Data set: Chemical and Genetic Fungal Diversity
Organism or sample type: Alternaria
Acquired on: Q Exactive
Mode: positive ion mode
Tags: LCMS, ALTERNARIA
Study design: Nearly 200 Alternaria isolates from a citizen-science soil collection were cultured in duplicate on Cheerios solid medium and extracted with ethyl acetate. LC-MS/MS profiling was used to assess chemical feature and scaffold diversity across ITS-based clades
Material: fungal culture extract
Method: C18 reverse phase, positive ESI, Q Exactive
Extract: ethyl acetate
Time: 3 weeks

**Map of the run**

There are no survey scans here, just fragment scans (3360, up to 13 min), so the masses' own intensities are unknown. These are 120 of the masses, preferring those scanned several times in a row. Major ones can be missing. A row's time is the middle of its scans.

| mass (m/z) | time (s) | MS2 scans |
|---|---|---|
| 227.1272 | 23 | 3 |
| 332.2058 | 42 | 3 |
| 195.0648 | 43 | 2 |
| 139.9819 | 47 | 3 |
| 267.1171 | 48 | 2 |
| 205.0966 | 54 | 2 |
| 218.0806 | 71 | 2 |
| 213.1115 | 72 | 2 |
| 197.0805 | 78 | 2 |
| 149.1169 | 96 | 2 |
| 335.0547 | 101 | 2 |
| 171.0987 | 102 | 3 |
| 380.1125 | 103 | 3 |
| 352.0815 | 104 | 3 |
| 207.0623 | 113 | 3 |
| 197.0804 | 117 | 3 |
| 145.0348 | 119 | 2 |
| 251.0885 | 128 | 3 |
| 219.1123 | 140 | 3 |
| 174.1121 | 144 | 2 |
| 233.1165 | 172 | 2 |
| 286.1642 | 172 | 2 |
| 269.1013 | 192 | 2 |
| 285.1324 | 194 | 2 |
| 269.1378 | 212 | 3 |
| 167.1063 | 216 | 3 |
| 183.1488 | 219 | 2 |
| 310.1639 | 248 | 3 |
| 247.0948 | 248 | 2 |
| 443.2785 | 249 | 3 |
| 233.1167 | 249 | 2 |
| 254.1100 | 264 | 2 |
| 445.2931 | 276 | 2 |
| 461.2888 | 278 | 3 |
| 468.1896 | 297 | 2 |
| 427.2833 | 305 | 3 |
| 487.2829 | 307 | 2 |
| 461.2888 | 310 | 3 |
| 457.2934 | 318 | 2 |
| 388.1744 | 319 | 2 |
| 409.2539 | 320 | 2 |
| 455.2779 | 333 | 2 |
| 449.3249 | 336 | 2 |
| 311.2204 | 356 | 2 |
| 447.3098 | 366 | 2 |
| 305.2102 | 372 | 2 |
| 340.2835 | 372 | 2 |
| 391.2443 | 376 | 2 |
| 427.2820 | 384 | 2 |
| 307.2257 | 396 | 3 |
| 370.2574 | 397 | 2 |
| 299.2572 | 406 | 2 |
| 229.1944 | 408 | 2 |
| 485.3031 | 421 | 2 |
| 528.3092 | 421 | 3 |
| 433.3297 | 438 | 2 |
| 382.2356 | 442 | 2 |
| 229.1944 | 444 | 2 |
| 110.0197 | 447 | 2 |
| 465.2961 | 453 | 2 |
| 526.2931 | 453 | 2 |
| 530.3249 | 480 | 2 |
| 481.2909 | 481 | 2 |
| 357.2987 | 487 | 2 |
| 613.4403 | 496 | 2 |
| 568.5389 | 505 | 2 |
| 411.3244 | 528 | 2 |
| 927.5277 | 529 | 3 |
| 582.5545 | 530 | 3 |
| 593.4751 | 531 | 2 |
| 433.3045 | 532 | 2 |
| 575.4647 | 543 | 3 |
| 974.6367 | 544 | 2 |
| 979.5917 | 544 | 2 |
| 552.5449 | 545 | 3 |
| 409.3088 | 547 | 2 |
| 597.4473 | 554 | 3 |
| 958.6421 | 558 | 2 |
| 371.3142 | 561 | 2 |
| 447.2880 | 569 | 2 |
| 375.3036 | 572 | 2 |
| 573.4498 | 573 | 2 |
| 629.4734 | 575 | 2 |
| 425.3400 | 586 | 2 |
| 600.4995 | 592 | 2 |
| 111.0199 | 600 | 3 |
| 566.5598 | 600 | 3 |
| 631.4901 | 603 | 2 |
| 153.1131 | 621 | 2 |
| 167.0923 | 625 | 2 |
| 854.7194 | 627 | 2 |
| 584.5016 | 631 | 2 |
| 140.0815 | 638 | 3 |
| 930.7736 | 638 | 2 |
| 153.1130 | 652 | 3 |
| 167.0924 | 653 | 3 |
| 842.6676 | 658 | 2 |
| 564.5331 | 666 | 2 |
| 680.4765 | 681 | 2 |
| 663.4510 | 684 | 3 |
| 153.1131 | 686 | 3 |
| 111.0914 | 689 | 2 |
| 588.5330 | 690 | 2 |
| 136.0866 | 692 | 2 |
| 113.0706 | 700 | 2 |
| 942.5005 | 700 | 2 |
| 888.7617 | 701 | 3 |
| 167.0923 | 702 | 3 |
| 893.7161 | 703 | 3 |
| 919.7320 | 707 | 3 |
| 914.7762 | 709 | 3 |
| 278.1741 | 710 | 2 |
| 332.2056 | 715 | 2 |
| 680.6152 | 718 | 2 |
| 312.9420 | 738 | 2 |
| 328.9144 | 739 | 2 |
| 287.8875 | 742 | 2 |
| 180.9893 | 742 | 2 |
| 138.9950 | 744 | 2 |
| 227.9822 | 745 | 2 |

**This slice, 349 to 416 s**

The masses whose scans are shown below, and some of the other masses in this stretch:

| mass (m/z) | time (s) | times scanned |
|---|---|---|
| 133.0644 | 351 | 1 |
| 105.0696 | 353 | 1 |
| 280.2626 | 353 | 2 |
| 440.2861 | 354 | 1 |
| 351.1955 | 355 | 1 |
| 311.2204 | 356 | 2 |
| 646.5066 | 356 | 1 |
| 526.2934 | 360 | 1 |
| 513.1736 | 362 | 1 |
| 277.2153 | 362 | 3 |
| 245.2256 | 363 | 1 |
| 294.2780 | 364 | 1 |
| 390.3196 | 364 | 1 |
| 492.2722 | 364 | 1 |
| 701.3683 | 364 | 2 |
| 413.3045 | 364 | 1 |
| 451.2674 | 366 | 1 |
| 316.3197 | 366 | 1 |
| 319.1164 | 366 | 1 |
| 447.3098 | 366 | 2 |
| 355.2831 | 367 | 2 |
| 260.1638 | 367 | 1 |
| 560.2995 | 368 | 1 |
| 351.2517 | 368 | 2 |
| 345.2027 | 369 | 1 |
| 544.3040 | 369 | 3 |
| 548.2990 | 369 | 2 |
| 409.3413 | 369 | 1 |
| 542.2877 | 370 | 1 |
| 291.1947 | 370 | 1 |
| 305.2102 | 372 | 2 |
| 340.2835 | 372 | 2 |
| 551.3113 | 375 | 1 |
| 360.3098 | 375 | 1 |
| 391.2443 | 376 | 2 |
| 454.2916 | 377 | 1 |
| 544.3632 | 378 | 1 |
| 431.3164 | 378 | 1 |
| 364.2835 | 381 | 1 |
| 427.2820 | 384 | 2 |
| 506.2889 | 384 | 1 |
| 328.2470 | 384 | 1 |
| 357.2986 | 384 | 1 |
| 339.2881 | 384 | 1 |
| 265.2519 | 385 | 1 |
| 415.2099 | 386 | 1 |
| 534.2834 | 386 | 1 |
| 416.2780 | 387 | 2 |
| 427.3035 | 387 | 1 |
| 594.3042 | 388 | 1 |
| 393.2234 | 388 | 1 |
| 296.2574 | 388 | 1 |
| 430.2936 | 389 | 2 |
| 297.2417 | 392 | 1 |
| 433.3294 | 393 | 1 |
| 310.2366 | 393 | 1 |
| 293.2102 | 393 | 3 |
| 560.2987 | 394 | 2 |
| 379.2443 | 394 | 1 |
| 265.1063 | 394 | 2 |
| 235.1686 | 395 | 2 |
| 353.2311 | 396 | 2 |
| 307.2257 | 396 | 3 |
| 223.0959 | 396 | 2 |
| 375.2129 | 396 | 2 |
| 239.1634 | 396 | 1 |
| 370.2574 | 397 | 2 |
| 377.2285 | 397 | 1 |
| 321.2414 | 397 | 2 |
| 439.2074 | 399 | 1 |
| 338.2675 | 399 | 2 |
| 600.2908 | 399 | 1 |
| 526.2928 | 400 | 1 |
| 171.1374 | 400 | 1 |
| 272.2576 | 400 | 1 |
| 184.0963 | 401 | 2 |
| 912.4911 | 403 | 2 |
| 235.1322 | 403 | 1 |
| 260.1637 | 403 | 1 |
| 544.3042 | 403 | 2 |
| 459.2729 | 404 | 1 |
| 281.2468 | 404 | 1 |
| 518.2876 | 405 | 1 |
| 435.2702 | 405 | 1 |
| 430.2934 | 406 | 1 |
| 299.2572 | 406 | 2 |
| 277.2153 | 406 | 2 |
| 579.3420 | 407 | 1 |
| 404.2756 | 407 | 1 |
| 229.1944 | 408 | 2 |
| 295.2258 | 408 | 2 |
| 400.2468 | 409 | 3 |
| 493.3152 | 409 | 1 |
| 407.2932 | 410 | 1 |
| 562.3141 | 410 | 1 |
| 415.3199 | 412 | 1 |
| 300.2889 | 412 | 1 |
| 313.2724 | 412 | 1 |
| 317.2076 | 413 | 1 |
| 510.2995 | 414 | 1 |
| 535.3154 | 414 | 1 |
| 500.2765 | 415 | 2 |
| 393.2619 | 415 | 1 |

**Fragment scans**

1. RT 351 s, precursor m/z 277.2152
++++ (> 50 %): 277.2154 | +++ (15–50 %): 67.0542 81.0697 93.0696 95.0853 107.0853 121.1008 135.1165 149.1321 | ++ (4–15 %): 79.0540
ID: Composition C18H29O2+; not identified further. Confidence 1.00.
Assigned peaks: 277.2154 = C18H29O2+ precursor; 149.1321 = C11H17+ loss of C7H12O2; 135.1165 = C10H15+ loss of C8H14O2; 107.0853 = C8H11+ loss of C10H18O2; 95.0853 = C7H11+ loss of C11H18O2; 93.0696 = C7H9+ loss of C11H20O2; 81.0697 = C6H9+ loss of C12H20O2; 79.0540 = C6H7+ loss of C12H22O2; 67.0542 = C5H7+

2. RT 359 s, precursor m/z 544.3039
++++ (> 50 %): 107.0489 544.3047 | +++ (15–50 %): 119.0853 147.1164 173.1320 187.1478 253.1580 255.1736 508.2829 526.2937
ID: Composition C34H42NO5+; not identified further. Confidence 0.96.
Assigned peaks: 544.3047 = C34H42NO5+ precursor; 526.2937 = C34H40NO4+ loss of H2O; 508.2829 = C34H38NO3+ loss of 2 H2O; 255.1736 = C18H23O+; 253.1580 = C18H21O+; 187.1478 = C14H19+; 173.1320 = C13H17+; 147.1164 = C11H15+; 119.0853 = C9H11+; 107.0489 = C7H7O+

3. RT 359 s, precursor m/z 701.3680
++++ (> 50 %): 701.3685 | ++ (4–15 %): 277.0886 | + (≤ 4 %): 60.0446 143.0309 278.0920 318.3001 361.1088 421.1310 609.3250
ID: Fragments with one fitting formula: 60.0446 C2H6NO+. Candidate ion formulas, none certain: C38H52F3N4O3S+ 0.20.

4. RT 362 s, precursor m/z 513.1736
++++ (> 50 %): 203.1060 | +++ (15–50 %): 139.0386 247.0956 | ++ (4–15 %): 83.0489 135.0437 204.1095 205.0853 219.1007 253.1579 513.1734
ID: Tentative composition C27H29O10+. Confidence 0.51.
Assigned peaks: 513.1734 = C27H29O10+ precursor; 253.1579 = C18H21O+; 247.0956 = C14H15O4+; 219.1007 = C13H15O3+; 205.0853 = C12H13O3+; 203.1060 = C13H15O2+; 139.0386 = C7H7O3+; 135.0437 = C8H7O2+; 83.0489 = C5H7O+

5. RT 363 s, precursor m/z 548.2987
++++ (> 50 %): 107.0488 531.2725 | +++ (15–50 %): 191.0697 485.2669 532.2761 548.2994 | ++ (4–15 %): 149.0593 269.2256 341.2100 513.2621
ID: Tentative composition C33H42NO6+. Confidence 0.78.
Assigned peaks: 548.2994 = C33H42NO6+ precursor; 531.2725 = C33H39O6+ loss of NH3; 513.2621 = C33H37O5+ loss of H2O + NH3; 485.2669 = C32H37O4+ loss of CH5NO2; 341.2100 = C22H29O3+; 269.2256 = C20H29+; 191.0697 = C11H11O3+; 149.0593 = C9H9O2+; 107.0488 = C7H7O+

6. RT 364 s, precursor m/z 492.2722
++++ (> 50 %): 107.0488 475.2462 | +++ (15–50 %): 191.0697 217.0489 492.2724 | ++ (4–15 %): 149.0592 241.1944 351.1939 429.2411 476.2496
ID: Composition C30H38NO5+; not identified further. Confidence 0.94.
Assigned peaks: 492.2724 = C30H38NO5+ precursor; 475.2462 = C30H35O5+ loss of NH3; 429.2411 = C29H33O3+ loss of CH5NO2; 351.1939 = C23H27O3+ loss of C7H11NO2; 241.1944 = C18H25+; 217.0489 = C12H9O4+; 191.0697 = C11H11O3+; 149.0592 = C9H9O2+; 107.0488 = C7H7O+

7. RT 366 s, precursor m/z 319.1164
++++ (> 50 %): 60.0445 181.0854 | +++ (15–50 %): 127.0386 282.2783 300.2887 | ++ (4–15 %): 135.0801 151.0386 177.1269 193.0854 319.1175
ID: Tentative composition C17H19O6+. Possibly formed in the source.

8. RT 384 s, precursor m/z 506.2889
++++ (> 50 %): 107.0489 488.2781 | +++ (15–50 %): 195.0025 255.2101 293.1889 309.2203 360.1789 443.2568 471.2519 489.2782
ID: Composition C31H40NO5+; not identified further. Confidence 0.99.
Assigned peaks: 488.2781 = C31H38NO4+ loss of H2O; 471.2519 = C31H35O4+ loss of H2O + NH3; 443.2568 = C30H35O3+ loss of CH5NO2; 360.1789 = C20H26NO5+ loss of C11H14; 309.2203 = C22H29O+ loss of C9H11NO4; 293.1889 = C21H25O+; 255.2101 = C19H27+; 107.0489 = C7H7O+

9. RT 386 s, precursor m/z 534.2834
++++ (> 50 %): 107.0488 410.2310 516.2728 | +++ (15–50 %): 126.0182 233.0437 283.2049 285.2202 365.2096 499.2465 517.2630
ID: Composition C32H40NO6+; not identified further. Confidence 0.99.
Assigned peaks: 516.2728 = C32H38NO5+ loss of H2O; 499.2465 = C32H35O5+ loss of H2O + NH3; 410.2310 = C25H32NO4+ loss of C7H8O2; 365.2096 = C24H29O3+ loss of C8H11NO3; 285.2202 = C20H29O+; 283.2049 = C20H27O+; 233.0437 = C12H9O5+; 126.0182 = C5H4NO3+; 107.0488 = C7H7O+

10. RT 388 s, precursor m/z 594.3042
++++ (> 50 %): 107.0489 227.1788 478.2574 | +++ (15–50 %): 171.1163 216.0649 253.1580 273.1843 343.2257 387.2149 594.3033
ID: C34H44NO8+ fits the precursor's mass; [M+H]+ of C34H43NO8. Structure not assigned.
Assigned peaks: 594.3033 = C34H44NO8+ precursor; 478.2574 = C29H36NO5+ loss of C5H8O3; 387.2149 = C23H31O5+; 343.2257 = C22H31O3+; 273.1843 = C18H25O2+; 253.1580 = C18H21O+; 227.1788 = C17H23+; 216.0649 = C12H10NO3+; 171.1163 = C13H15+; 107.0489 = C7H7O+

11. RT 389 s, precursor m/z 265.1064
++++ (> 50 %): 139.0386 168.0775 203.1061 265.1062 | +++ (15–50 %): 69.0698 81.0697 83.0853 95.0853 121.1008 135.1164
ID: Composition C14H17O5+; not identified further. Confidence 1.00.
Assigned peaks: 265.1062 = C14H17O5+ precursor; 203.1061 = C13H15O2+ loss of CH2O3; 168.0775 = C9H12O3+•; 139.0386 = C7H7O3+ loss of C7H10O2; 135.1164 = C10H15+ loss of C4H2O5; 95.0853 = C7H11+ loss of C7H6O5; 83.0853 = C6H11+ loss of C8H6O5; 81.0697 = C6H9+ loss of C8H8O5; 69.0698 = C5H9+ loss of C9H8O5

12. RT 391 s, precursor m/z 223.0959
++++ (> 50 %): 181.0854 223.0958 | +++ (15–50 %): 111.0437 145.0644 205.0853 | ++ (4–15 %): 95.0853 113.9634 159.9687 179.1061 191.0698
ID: Composition C12H15O4+; not identified further. Confidence 1.00.
Assigned peaks: 223.0958 = C12H15O4+ precursor; 205.0853 = C12H13O3+ loss of H2O; 191.0698 = C11H11O3+ loss of CH4O; 181.0854 = C10H13O3+ loss of C2H2O; 179.1061 = C11H15O2+ loss of CO2; 145.0644 = C10H9O+ loss of C2H6O3; 111.0437 = C6H7O2+ loss of C6H8O2; 95.0853 = C7H11+ loss of C5H4O4

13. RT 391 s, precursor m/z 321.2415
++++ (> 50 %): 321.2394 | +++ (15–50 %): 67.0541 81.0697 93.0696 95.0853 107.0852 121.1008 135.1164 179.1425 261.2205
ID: Level 4: C20H32O3 | [M+H]+.
Assigned peaks: 321.2394 = C20H33O3+ precursor; 261.2205 = C18H29O+ loss of C2H4O2; 179.1425 = C12H19O+ loss of C8H14O2; 135.1164 = C10H15+ loss of C10H18O3; 107.0852 = C8H11+; 95.0853 = C7H11+; 93.0696 = C7H9+; 81.0697 = C6H9+; 67.0541 = C5H7+

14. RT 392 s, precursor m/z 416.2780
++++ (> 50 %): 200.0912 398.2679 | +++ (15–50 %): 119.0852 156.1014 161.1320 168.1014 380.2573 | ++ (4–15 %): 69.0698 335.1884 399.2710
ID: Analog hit: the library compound | CCC(C)c1c(O)c(C(=O)C2C3C(C)CC(C)CC3C=CC2C2(C)OC2C)c(O)n1C | [M+H]+ | delta -14.0157 | -CH2. So [M+H]+ of C25H37NO4. Probably one CH2 fewer (demethylated form or lower homolog); the site is not known. Treat the relationship as a lead only.
Assigned peaks: 398.2679 = C25H36NO3+ loss of H2O; 380.2573 = C25H34NO2+ loss of 2 H2O; 200.0912 = C9H14NO4+; 168.1014 = C9H14NO2+; 161.1320 = C12H17+; 156.1014 = C8H14NO2+; 119.0852 = C9H11+; 69.0698 = C5H9+

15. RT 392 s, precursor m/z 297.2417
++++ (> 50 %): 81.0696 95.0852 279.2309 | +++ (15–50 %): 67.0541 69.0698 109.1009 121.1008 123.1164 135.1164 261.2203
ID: Composition C18H33O3+; not identified further. Confidence 1.00.
Assigned peaks: 279.2309 = C18H31O2+ loss of H2O; 261.2203 = C18H29O+ loss of 2 H2O; 135.1164 = C10H15+ loss of C8H18O3; 123.1164 = C9H15+ loss of C9H18O3; 109.1009 = C8H13+ loss of C10H20O3; 95.0852 = C7H11+; 81.0696 = C6H9+; 69.0698 = C5H9+; 67.0541 = C5H7+

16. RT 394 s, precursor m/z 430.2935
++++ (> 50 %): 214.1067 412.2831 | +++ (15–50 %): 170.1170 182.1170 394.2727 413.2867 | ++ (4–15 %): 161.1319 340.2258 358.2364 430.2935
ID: Level 2: C26H39NO4 | [M+H]+ | CCC(C)c1c(O)c(C(=O)C2C3C(C)CC(C)CC3C=CC2C2(C)OC2C)c(O)n1C.
Assigned peaks: 430.2935 = C26H40NO4+ precursor; 412.2831 = C26H38NO3+ loss of H2O; 394.2727 = C26H36NO2+ loss of 2 H2O; 358.2364 = C22H32NO3+ (piece *C1C=CC2CC(C)CC(C)C2C1C(=O)c1c(O)c(C(C)CC)n(C)c1O); 340.2258 = C22H30NO2+ loss of C4H10O2; 214.1067 = C10H16NO4+; 182.1170 = C10H16NO2+; 170.1170 = C9H16NO2+ (piece *c1c(O)c(C(C)CC)n(C)c1O); 161.1319 = C12H17+

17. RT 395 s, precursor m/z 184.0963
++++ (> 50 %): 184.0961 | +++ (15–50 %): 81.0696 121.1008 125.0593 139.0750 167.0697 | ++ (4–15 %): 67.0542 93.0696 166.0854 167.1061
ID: Ion C9H14NO3+, likely [M+H]+ of C9H13NO3; structure open. Confidence 0.93.
Assigned peaks: 184.0961 = C9H14NO3+ precursor; 167.0697 = C9H11O3+ loss of NH3; 166.0854 = C9H12NO2+ loss of H2O; 139.0750 = C8H11O2+ loss of CH3NO; 125.0593 = C7H9O2+ loss of C2H5NO; 93.0696 = C7H9+ loss of C2H5NO3; 81.0696 = C6H9+ loss of C3H5NO3; 67.0542 = C5H7+ loss of C4H7NO3
Possible structures for C9H13NO3 [M+H]+ (probability): 3-Aipta, CC(=O)C1=C(O)C(C(C)C)NC1=O: 0.20; none of these: 0.80

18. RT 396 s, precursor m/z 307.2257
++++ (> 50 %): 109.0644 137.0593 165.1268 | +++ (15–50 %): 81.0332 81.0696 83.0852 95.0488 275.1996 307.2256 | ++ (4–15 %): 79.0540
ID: Composition C19H31O3+; not identified further. Confidence 1.00.
Assigned peaks: 307.2256 = C19H31O3+ precursor; 275.1996 = C18H27O2+ loss of CH4O; 165.1268 = C11H17O+ loss of C8H14O2; 137.0593 = C8H9O2+ loss of C11H22O; 109.0644 = C7H9O+ loss of C12H22O2; 95.0488 = C6H7O+; 83.0852 = C6H11+; 81.0696 = C6H9+; 81.0332 = C5H5O+; 79.0540 = C6H7+

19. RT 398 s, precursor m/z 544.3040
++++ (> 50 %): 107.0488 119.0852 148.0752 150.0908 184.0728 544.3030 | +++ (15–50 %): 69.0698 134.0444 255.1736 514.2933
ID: Formula only (level 4): ion C34H42NO5+; adduct uncertain.
Assigned peaks: 544.3030 = C34H42NO5+ precursor; 514.2933 = C33H40NO4+ loss of CH2O; 255.1736 = C18H23O+; 150.0908 = C9H12NO+; 148.0752 = C9H10NO+; 134.0444 = C4H8NO4+; 119.0852 = C9H11+; 107.0488 = C7H7O+; 69.0698 = C5H9+

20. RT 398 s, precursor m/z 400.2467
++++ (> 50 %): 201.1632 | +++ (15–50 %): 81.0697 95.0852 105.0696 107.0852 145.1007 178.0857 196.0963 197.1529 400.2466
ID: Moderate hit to Altersetin, CC=CC=CC1C=CC2CC(C)CCC2C1(C)C(O)=C1C(=O)C(C(C)O)N=C1O; C24H33NO4 as [M+H]+. The formula is firmer than the structure. Ambiguous: CC=CC=CC1C=CC2CC(C)CCC2C1(C)C(=O)c1c(O)[nH]c(C(C)O)c1O fits too.
Assigned peaks: 400.2466 = C24H34NO4+ precursor; 201.1632 = C15H21+ loss of C9H13NO4; 196.0963 = C10H14NO3+; 178.0857 = C10H12NO2+; 145.1007 = C11H13+; 107.0852 = C8H11+; 105.0696 = C8H9+; 95.0852 = C7H11+; 81.0697 = C6H9+

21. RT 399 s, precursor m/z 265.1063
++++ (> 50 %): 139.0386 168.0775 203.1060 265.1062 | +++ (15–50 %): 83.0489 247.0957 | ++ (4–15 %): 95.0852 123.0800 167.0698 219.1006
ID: Composition C14H17O5+; not identified further. Confidence 1.00.
Assigned peaks: 265.1062 = C14H17O5+ precursor; 247.0957 = C14H15O4+ loss of H2O; 219.1006 = C13H15O3+ loss of CH2O2; 203.1060 = C13H15O2+ loss of CH2O3; 168.0775 = C9H12O3+•; 167.0698 = C9H11O3+ loss of C5H6O2; 139.0386 = C7H7O3+ loss of C7H10O2; 123.0800 = C8H11O+ loss of C6H6O4; 95.0852 = C7H11+ loss of C7H6O5; 83.0489 = C5H7O+ loss of C9H10O4

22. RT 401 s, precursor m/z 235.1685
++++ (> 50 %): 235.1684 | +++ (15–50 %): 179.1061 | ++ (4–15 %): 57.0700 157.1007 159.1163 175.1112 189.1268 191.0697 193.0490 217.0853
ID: Composition C15H23O2+; not identified further. Confidence 0.99.
Assigned peaks: 235.1684 = C15H23O2+ precursor; 189.1268 = C13H17O+ loss of C2H6O; 179.1061 = C11H15O2+ loss of C4H8; 175.1112 = C12H15O+ loss of C3H8O; 159.1163 = C12H15+ loss of C3H8O2; 157.1007 = C12H13+; 57.0700 = C4H9+ loss of C11H14O2

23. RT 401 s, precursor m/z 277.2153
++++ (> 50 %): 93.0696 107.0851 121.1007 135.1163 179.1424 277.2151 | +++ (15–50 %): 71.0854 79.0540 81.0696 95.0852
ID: Composition C18H29O2+; not identified further. Possibly formed in the source. Confidence 1.00.
Assigned peaks: 277.2151 = C18H29O2+ precursor; 179.1424 = C12H19O+ loss of C6H10O; 135.1163 = C10H15+ loss of C8H14O2; 107.0851 = C8H11+ loss of C10H18O2; 95.0852 = C7H11+ loss of C11H18O2; 93.0696 = C7H9+ loss of C11H20O2; 81.0696 = C6H9+ loss of C12H20O2; 79.0540 = C6H7+ loss of C12H22O2; 71.0854 = C5H11+

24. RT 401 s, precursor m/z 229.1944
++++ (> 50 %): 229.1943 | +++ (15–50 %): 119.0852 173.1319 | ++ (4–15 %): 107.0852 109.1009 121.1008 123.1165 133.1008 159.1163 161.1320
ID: Composition C17H25+; not identified further. Possibly formed in the source. Confidence 0.99.
Assigned peaks: 229.1943 = C17H25+ precursor; 173.1319 = C13H17+ loss of C4H8; 161.1320 = C12H17+ loss of C5H8; 159.1163 = C12H15+ loss of C5H10; 133.1008 = C10H13+ loss of C7H12; 123.1165 = C9H15+ loss of C8H10; 119.0852 = C9H11+ loss of C8H14; 109.1009 = C8H13+ loss of C9H12; 107.0852 = C8H11+ loss of C9H14

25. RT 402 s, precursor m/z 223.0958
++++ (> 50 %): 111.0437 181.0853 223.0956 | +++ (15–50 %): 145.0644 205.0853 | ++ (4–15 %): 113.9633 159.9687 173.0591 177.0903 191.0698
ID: Composition C12H15O4+; not identified further. Confidence 1.00.
Assigned peaks: 223.0956 = C12H15O4+ precursor; 205.0853 = C12H13O3+ loss of H2O; 191.0698 = C11H11O3+ loss of CH4O; 181.0853 = C10H13O3+ loss of C2H2O; 177.0903 = C11H13O2+ loss of CH2O2; 173.0591 = C11H9O2+; 145.0644 = C10H9O+ loss of C2H6O3; 111.0437 = C6H7O2+ loss of C6H8O2

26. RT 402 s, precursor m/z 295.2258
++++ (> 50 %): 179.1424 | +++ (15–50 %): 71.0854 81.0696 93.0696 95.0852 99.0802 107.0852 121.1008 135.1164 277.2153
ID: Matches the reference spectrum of FA 18:3;O: C18H30O3, ion [M+H]+. Belongs to fatty acid.
Assigned peaks: 277.2153 = C18H29O2+ loss of H2O; 179.1424 = C12H19O+ loss of C6H12O2; 135.1164 = C10H15+ loss of C8H16O3; 107.0852 = C8H11+ loss of C10H20O3; 99.0802 = C6H11O+ loss of C12H20O2; 95.0852 = C7H11+; 93.0696 = C7H9+; 81.0696 = C6H9+; 71.0854 = C5H11+

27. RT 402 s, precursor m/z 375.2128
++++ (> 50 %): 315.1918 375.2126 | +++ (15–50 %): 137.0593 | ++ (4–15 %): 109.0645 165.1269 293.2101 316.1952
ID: Ion C20H32NaO5+, likely [M+Na]+ of C20H32O5; structure open. Confidence 0.96.
Assigned peaks: 375.2126 = C20H32NaO5+ precursor; 315.1918 = C18H28NaO3+ loss of C2H4O2; 293.2101 = C18H29O3+ loss of C2H3NaO2; 165.1269 = C11H17O+; 137.0593 = C8H9O2+; 109.0645 = C7H9O+
Possible structures for C20H32O5 [M+Na]+ (probability): CC(=O)OC1C(O)C2C(C)(C)CCCC2(C)C2C(=O)CC(C)OC12C: 0.10; 4-O-acetyl hygrophorone C12, CCCCCCCCCCCCC(=O)C1(O)C(=O)C=CC1OC(C)=O: 0.05; none of these: 0.85

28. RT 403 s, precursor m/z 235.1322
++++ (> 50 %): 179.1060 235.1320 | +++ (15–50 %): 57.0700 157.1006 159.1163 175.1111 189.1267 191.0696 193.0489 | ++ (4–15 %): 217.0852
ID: Composition C14H19O3+; not identified further. Confidence 1.00.
Assigned peaks: 235.1320 = C14H19O3+ precursor; 191.0696 = C11H11O3+ loss of C3H8; 189.1267 = C13H17O+ loss of CH2O2; 179.1060 = C11H15O2+ loss of C3H4O; 175.1111 = C12H15O+ loss of C2H4O2; 159.1163 = C12H15+ loss of C2H4O3; 157.1006 = C12H13+ loss of C2H6O3; 57.0700 = C4H9+ loss of C10H10O3

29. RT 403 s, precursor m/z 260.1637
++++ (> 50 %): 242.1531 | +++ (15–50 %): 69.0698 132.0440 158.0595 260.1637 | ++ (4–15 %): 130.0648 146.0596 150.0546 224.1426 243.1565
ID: Composition C16H22NO2+; not identified further. Confidence 1.00.
Assigned peaks: 260.1637 = C16H22NO2+ precursor; 242.1531 = C16H20NO+ loss of H2O; 224.1426 = C16H18N+ loss of 2 H2O; 158.0595 = C10H8NO+ loss of C6H14O; 150.0546 = C8H8NO2+ loss of C8H14; 146.0596 = C9H8NO+ loss of C7H14O; 132.0440 = C8H6NO+ loss of C8H16O; 130.0648 = C9H8N+ loss of C7H14O2; 69.0698 = C5H9+ loss of C11H13NO2

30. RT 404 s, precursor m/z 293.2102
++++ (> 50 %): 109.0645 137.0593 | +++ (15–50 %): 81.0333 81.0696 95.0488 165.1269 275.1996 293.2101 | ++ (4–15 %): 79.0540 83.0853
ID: Composition C18H29O3+; not identified further. Confidence 0.99.
Assigned peaks: 293.2101 = C18H29O3+ precursor; 275.1996 = C18H27O2+ loss of H2O; 165.1269 = C11H17O+ loss of C7H12O2; 137.0593 = C8H9O2+ loss of C10H20O; 109.0645 = C7H9O+ loss of C11H20O2; 95.0488 = C6H7O+ loss of C12H22O2; 83.0853 = C6H11+; 81.0696 = C6H9+; 81.0333 = C5H5O+; 79.0540 = C6H7+

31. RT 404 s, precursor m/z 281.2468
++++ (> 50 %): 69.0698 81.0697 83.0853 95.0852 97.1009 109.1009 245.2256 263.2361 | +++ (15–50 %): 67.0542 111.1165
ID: Composition C18H33O2+; not identified further. Confidence 1.00.
Assigned peaks: 263.2361 = C18H31O+ loss of H2O; 245.2256 = C18H29+ loss of 2 H2O; 111.1165 = C8H15+ loss of C10H18O2; 109.1009 = C8H13+ loss of C10H20O2; 97.1009 = C7H13+ loss of C11H20O2; 95.0852 = C7H11+ loss of C11H22O2; 83.0853 = C6H11+ loss of C12H22O2; 81.0697 = C6H9+; 69.0698 = C5H9+; 67.0542 = C5H7+

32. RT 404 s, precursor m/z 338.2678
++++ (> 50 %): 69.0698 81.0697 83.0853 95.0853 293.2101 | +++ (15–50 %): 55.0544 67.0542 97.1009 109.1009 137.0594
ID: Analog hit: 14-deoxyandrographolide | C=C1CCC2C(C)(CO)C(O)CCC2(C)C1CCC1=CCOC1=O | [M+NH4]+ | delta -13.9793 | +H2 -O. That gives C20H32O3 ([M+NH4]+). Treat the relationship as a lead only.
Assigned peaks: 137.0594 = C8H9O2+; 109.1009 = C8H13+; 97.1009 = C7H13+; 95.0853 = C7H11+; 83.0853 = C6H11+; 81.0697 = C6H9+; 69.0698 = C5H9+; 67.0542 = C5H7+; 55.0544 = C4H7+

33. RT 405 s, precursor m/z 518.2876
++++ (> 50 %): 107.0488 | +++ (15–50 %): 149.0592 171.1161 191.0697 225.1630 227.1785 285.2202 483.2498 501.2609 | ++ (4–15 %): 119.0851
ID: Composition C32H40NO5+; not identified further. Confidence 0.98.
Assigned peaks: 501.2609 = C32H37O5+ loss of NH3; 285.2202 = C20H29O+; 227.1785 = C17H23+; 225.1630 = C17H21+; 191.0697 = C11H11O3+; 171.1161 = C13H15+; 149.0592 = C9H9O2+; 119.0851 = C9H11+; 107.0488 = C7H7O+

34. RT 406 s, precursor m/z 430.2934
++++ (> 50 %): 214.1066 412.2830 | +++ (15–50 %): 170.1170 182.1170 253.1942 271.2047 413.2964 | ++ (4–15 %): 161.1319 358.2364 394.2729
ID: C26H39NO4, [M+H]+: CCC(C)c1c(O)c(C(=O)C2C3C(C)CC(C)CC3C=CC2C2(C)OC2C)c(O)n1C or an isomer (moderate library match).
Assigned peaks: 412.2830 = C26H38NO3+ loss of H2O; 394.2729 = C26H36NO2+ loss of 2 H2O; 358.2364 = C22H32NO3+ loss of C4H8O; 214.1066 = C10H16NO4+; 182.1170 = C10H16NO2+; 170.1170 = C9H16NO2+; 161.1319 = C12H17+

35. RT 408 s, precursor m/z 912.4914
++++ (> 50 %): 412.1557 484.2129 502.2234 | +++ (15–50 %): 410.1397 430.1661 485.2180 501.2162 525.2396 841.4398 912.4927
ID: Unknown.

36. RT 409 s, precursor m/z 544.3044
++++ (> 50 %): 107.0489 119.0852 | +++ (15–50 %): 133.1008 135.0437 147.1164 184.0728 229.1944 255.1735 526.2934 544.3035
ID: Losses from the precursor: H2O to 526.2934. Candidate ion formulas, none certain: C34H42NO5+ 0.90. Under C34H42NO5+: assigned ions: 526.2934 C34H40NO4+, 255.1735 C18H23O+, 229.1944 C17H25+, 147.1164 C11H15+, 135.0437 C8H7O2+, 133.1008 C10H13+, 119.0852 C9H11+, 107.0489 C7H7O+.

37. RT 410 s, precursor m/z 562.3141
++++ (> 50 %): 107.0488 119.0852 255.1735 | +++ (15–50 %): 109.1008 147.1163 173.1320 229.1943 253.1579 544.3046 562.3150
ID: Tentative composition C34H44NO6+. Confidence 0.60.
Assigned peaks: 562.3150 = C34H44NO6+ precursor; 544.3046 = C34H42NO5+ loss of H2O; 255.1735 = C18H23O+; 253.1579 = C18H21O+; 229.1943 = C17H25+; 173.1320 = C13H17+; 147.1163 = C11H15+; 119.0852 = C9H11+; 109.1008 = C8H13+; 107.0488 = C7H7O+

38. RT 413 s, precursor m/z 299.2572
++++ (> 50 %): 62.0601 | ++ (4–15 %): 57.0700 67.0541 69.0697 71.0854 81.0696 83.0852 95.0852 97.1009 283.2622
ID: Ion C18H35O3+, likely [M+H]+ of C18H34O3; structure open.

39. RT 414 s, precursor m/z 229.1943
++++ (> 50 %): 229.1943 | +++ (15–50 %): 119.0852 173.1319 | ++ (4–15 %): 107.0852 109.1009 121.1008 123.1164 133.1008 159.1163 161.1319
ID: Composition C17H25+; not identified further. Confidence 0.99.
Assigned peaks: 229.1943 = C17H25+ precursor; 173.1319 = C13H17+ loss of C4H8; 161.1319 = C12H17+ loss of C5H8; 159.1163 = C12H15+ loss of C5H10; 133.1008 = C10H13+ loss of C7H12; 123.1164 = C9H15+ loss of C8H10; 119.0852 = C9H11+ loss of C8H14; 109.1009 = C8H13+ loss of C9H12; 107.0852 = C8H11+ loss of C9H14

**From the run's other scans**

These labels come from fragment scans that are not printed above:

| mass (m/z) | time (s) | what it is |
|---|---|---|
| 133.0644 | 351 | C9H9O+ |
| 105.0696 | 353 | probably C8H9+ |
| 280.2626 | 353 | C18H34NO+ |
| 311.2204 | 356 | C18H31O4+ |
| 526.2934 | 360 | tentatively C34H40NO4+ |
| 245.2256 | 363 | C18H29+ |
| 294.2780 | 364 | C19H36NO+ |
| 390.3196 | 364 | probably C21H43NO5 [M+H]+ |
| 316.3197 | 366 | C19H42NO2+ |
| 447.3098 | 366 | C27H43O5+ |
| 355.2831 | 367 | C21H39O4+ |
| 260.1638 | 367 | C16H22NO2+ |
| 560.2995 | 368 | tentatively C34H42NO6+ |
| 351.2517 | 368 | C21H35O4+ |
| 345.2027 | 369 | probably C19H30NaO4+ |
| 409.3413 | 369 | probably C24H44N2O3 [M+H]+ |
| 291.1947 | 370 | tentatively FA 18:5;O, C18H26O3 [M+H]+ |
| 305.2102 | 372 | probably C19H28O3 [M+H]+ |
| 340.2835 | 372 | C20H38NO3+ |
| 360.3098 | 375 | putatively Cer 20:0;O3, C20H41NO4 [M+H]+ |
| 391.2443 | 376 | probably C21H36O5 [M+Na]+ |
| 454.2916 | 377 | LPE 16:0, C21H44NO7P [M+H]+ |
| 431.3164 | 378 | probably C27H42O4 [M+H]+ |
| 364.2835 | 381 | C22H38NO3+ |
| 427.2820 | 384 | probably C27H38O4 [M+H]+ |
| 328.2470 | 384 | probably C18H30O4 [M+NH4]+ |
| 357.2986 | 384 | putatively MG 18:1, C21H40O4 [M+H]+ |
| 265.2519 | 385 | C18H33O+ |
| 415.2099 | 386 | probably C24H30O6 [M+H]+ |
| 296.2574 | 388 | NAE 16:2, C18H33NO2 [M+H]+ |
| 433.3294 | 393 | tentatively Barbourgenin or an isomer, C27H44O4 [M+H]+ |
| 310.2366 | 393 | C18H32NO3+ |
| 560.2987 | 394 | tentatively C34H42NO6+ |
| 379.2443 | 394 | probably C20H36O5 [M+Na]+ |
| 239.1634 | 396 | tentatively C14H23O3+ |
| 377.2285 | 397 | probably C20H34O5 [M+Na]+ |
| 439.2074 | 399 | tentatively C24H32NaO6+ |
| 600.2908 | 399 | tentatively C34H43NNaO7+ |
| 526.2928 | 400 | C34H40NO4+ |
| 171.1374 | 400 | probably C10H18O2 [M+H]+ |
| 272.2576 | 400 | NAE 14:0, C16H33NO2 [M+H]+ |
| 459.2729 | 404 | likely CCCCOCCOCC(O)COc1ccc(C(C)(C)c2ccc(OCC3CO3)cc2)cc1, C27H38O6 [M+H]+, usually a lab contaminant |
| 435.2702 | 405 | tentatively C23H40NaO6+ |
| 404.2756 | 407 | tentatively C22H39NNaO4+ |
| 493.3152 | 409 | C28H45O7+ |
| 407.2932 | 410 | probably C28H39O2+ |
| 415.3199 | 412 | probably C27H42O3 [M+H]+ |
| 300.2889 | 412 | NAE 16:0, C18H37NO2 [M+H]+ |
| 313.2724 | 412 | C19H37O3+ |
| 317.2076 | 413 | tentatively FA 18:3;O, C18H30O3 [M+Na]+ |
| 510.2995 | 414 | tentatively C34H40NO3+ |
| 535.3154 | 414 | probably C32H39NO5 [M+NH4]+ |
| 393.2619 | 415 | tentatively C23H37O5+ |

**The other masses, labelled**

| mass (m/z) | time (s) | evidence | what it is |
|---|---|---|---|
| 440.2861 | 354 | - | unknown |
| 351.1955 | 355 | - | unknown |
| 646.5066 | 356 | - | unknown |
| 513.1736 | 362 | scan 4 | tentatively C27H29O10+ |
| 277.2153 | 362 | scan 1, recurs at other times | C18H29O2+ (perhaps background, or a peak's tail) |
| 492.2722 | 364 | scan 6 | C30H38NO5+ |
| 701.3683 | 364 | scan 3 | unknown |
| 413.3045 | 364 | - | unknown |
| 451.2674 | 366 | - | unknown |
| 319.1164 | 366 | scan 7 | tentatively C17H19O6+ |
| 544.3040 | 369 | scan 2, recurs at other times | C34H42NO5+ (perhaps background, or a peak's tail) |
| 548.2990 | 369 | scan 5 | tentatively C33H42NO6+ |
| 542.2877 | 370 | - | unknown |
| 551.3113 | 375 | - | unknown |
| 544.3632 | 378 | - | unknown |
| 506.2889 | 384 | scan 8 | C31H40NO5+ |
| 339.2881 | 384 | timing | probably [M+H-H2O]+ of the molecule that gives 357.2986 (putatively MG 18:1) |
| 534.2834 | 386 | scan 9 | C32H40NO6+ |
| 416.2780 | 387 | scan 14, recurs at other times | probably C25H37NO4 [M+H]+ (perhaps background, or a peak's tail) |
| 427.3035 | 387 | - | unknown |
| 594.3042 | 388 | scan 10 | probably C34H43NO8 [M+H]+ |
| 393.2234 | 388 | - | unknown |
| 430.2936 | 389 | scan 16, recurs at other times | putatively CCC(C)c1c(O)c(C(=O)C2C3C(C)CC(C)CC3C=CC2C2(C)OC2C)c(O)n1C, C26H39NO4 [M+H]+ (perhaps background, or a peak's tail) |
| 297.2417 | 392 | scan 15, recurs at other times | C18H33O3+ (perhaps background, or a peak's tail) |
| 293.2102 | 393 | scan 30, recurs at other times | C18H29O3+ (perhaps background, or a peak's tail) |
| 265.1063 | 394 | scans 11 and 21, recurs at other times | C14H17O5+ (perhaps background, or a peak's tail) |
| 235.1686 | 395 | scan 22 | C15H23O2+ |
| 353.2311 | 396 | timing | probably [M+H]+ of the molecule that gives 375.2129 (C20H32O5) |
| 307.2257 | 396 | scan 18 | C19H31O3+ |
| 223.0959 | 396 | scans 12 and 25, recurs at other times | C12H15O4+ (perhaps background, or a peak's tail) |
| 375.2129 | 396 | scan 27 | probably C20H32O5 [M+Na]+ |
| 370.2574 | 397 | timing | probably [M+NH4]+ of the molecule that gives 375.2129 (C20H32O5) |
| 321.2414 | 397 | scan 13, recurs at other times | probably C20H32O3 [M+H]+ (perhaps background, or a peak's tail) |
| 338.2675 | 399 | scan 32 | probably C20H32O3 [M+NH4]+ |
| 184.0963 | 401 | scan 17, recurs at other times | probably C9H13NO3 [M+H]+ (perhaps background, or a peak's tail) |
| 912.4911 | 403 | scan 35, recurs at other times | unknown (perhaps background, or a peak's tail) |
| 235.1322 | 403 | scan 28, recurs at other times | C14H19O3+ (perhaps background, or a peak's tail) |
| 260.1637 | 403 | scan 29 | C16H22NO2+ |
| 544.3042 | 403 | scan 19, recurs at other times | C34H42NO5+ (perhaps background, or a peak's tail) |
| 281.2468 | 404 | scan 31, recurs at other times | C18H33O2+ (perhaps background, or a peak's tail) |
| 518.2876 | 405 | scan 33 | C32H40NO5+ |
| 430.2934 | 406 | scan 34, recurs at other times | tentatively CCC(C)c1c(O)c(C(=O)C2C3C(C)CC(C)CC3C=CC2C2(C)OC2C)c(O)n1C or an isomer, C26H39NO4 [M+H]+ (perhaps background, or a peak's tail) |
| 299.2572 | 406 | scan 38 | probably C18H34O3 [M+H]+ |
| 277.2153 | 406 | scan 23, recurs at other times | C18H29O2+ (perhaps background, or a peak's tail) |
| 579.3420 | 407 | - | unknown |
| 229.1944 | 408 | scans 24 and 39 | C17H25+ |
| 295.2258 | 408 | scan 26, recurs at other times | putatively FA 18:3;O, C18H30O3 [M+H]+ (perhaps background, or a peak's tail) |
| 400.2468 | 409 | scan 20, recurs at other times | tentatively Altersetin or an isomer, C24H33NO4 [M+H]+ (perhaps background, or a peak's tail) |
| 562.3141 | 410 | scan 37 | tentatively C34H44NO6+ |
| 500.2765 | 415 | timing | probably [M+H-H2O]+ of the molecule that gives 535.3154 (C32H39NO5) |

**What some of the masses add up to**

- At 384 s, 2 masses probably come from one molecule, putatively MG 18:1 (C21H40O4): 357.2986 [M+H]+ and 339.2881 [M+H-H2O]+.
- At 396 s, 3 masses probably come from one molecule, C20H32O5: 375.2129 [M+Na]+, 353.2311 [M+H]+ and 370.2574 [M+NH4]+.
- At 414 s, 2 masses probably come from one molecule, C32H39NO5: 535.3154 [M+NH4]+ and 500.2765 [M+H-H2O]+.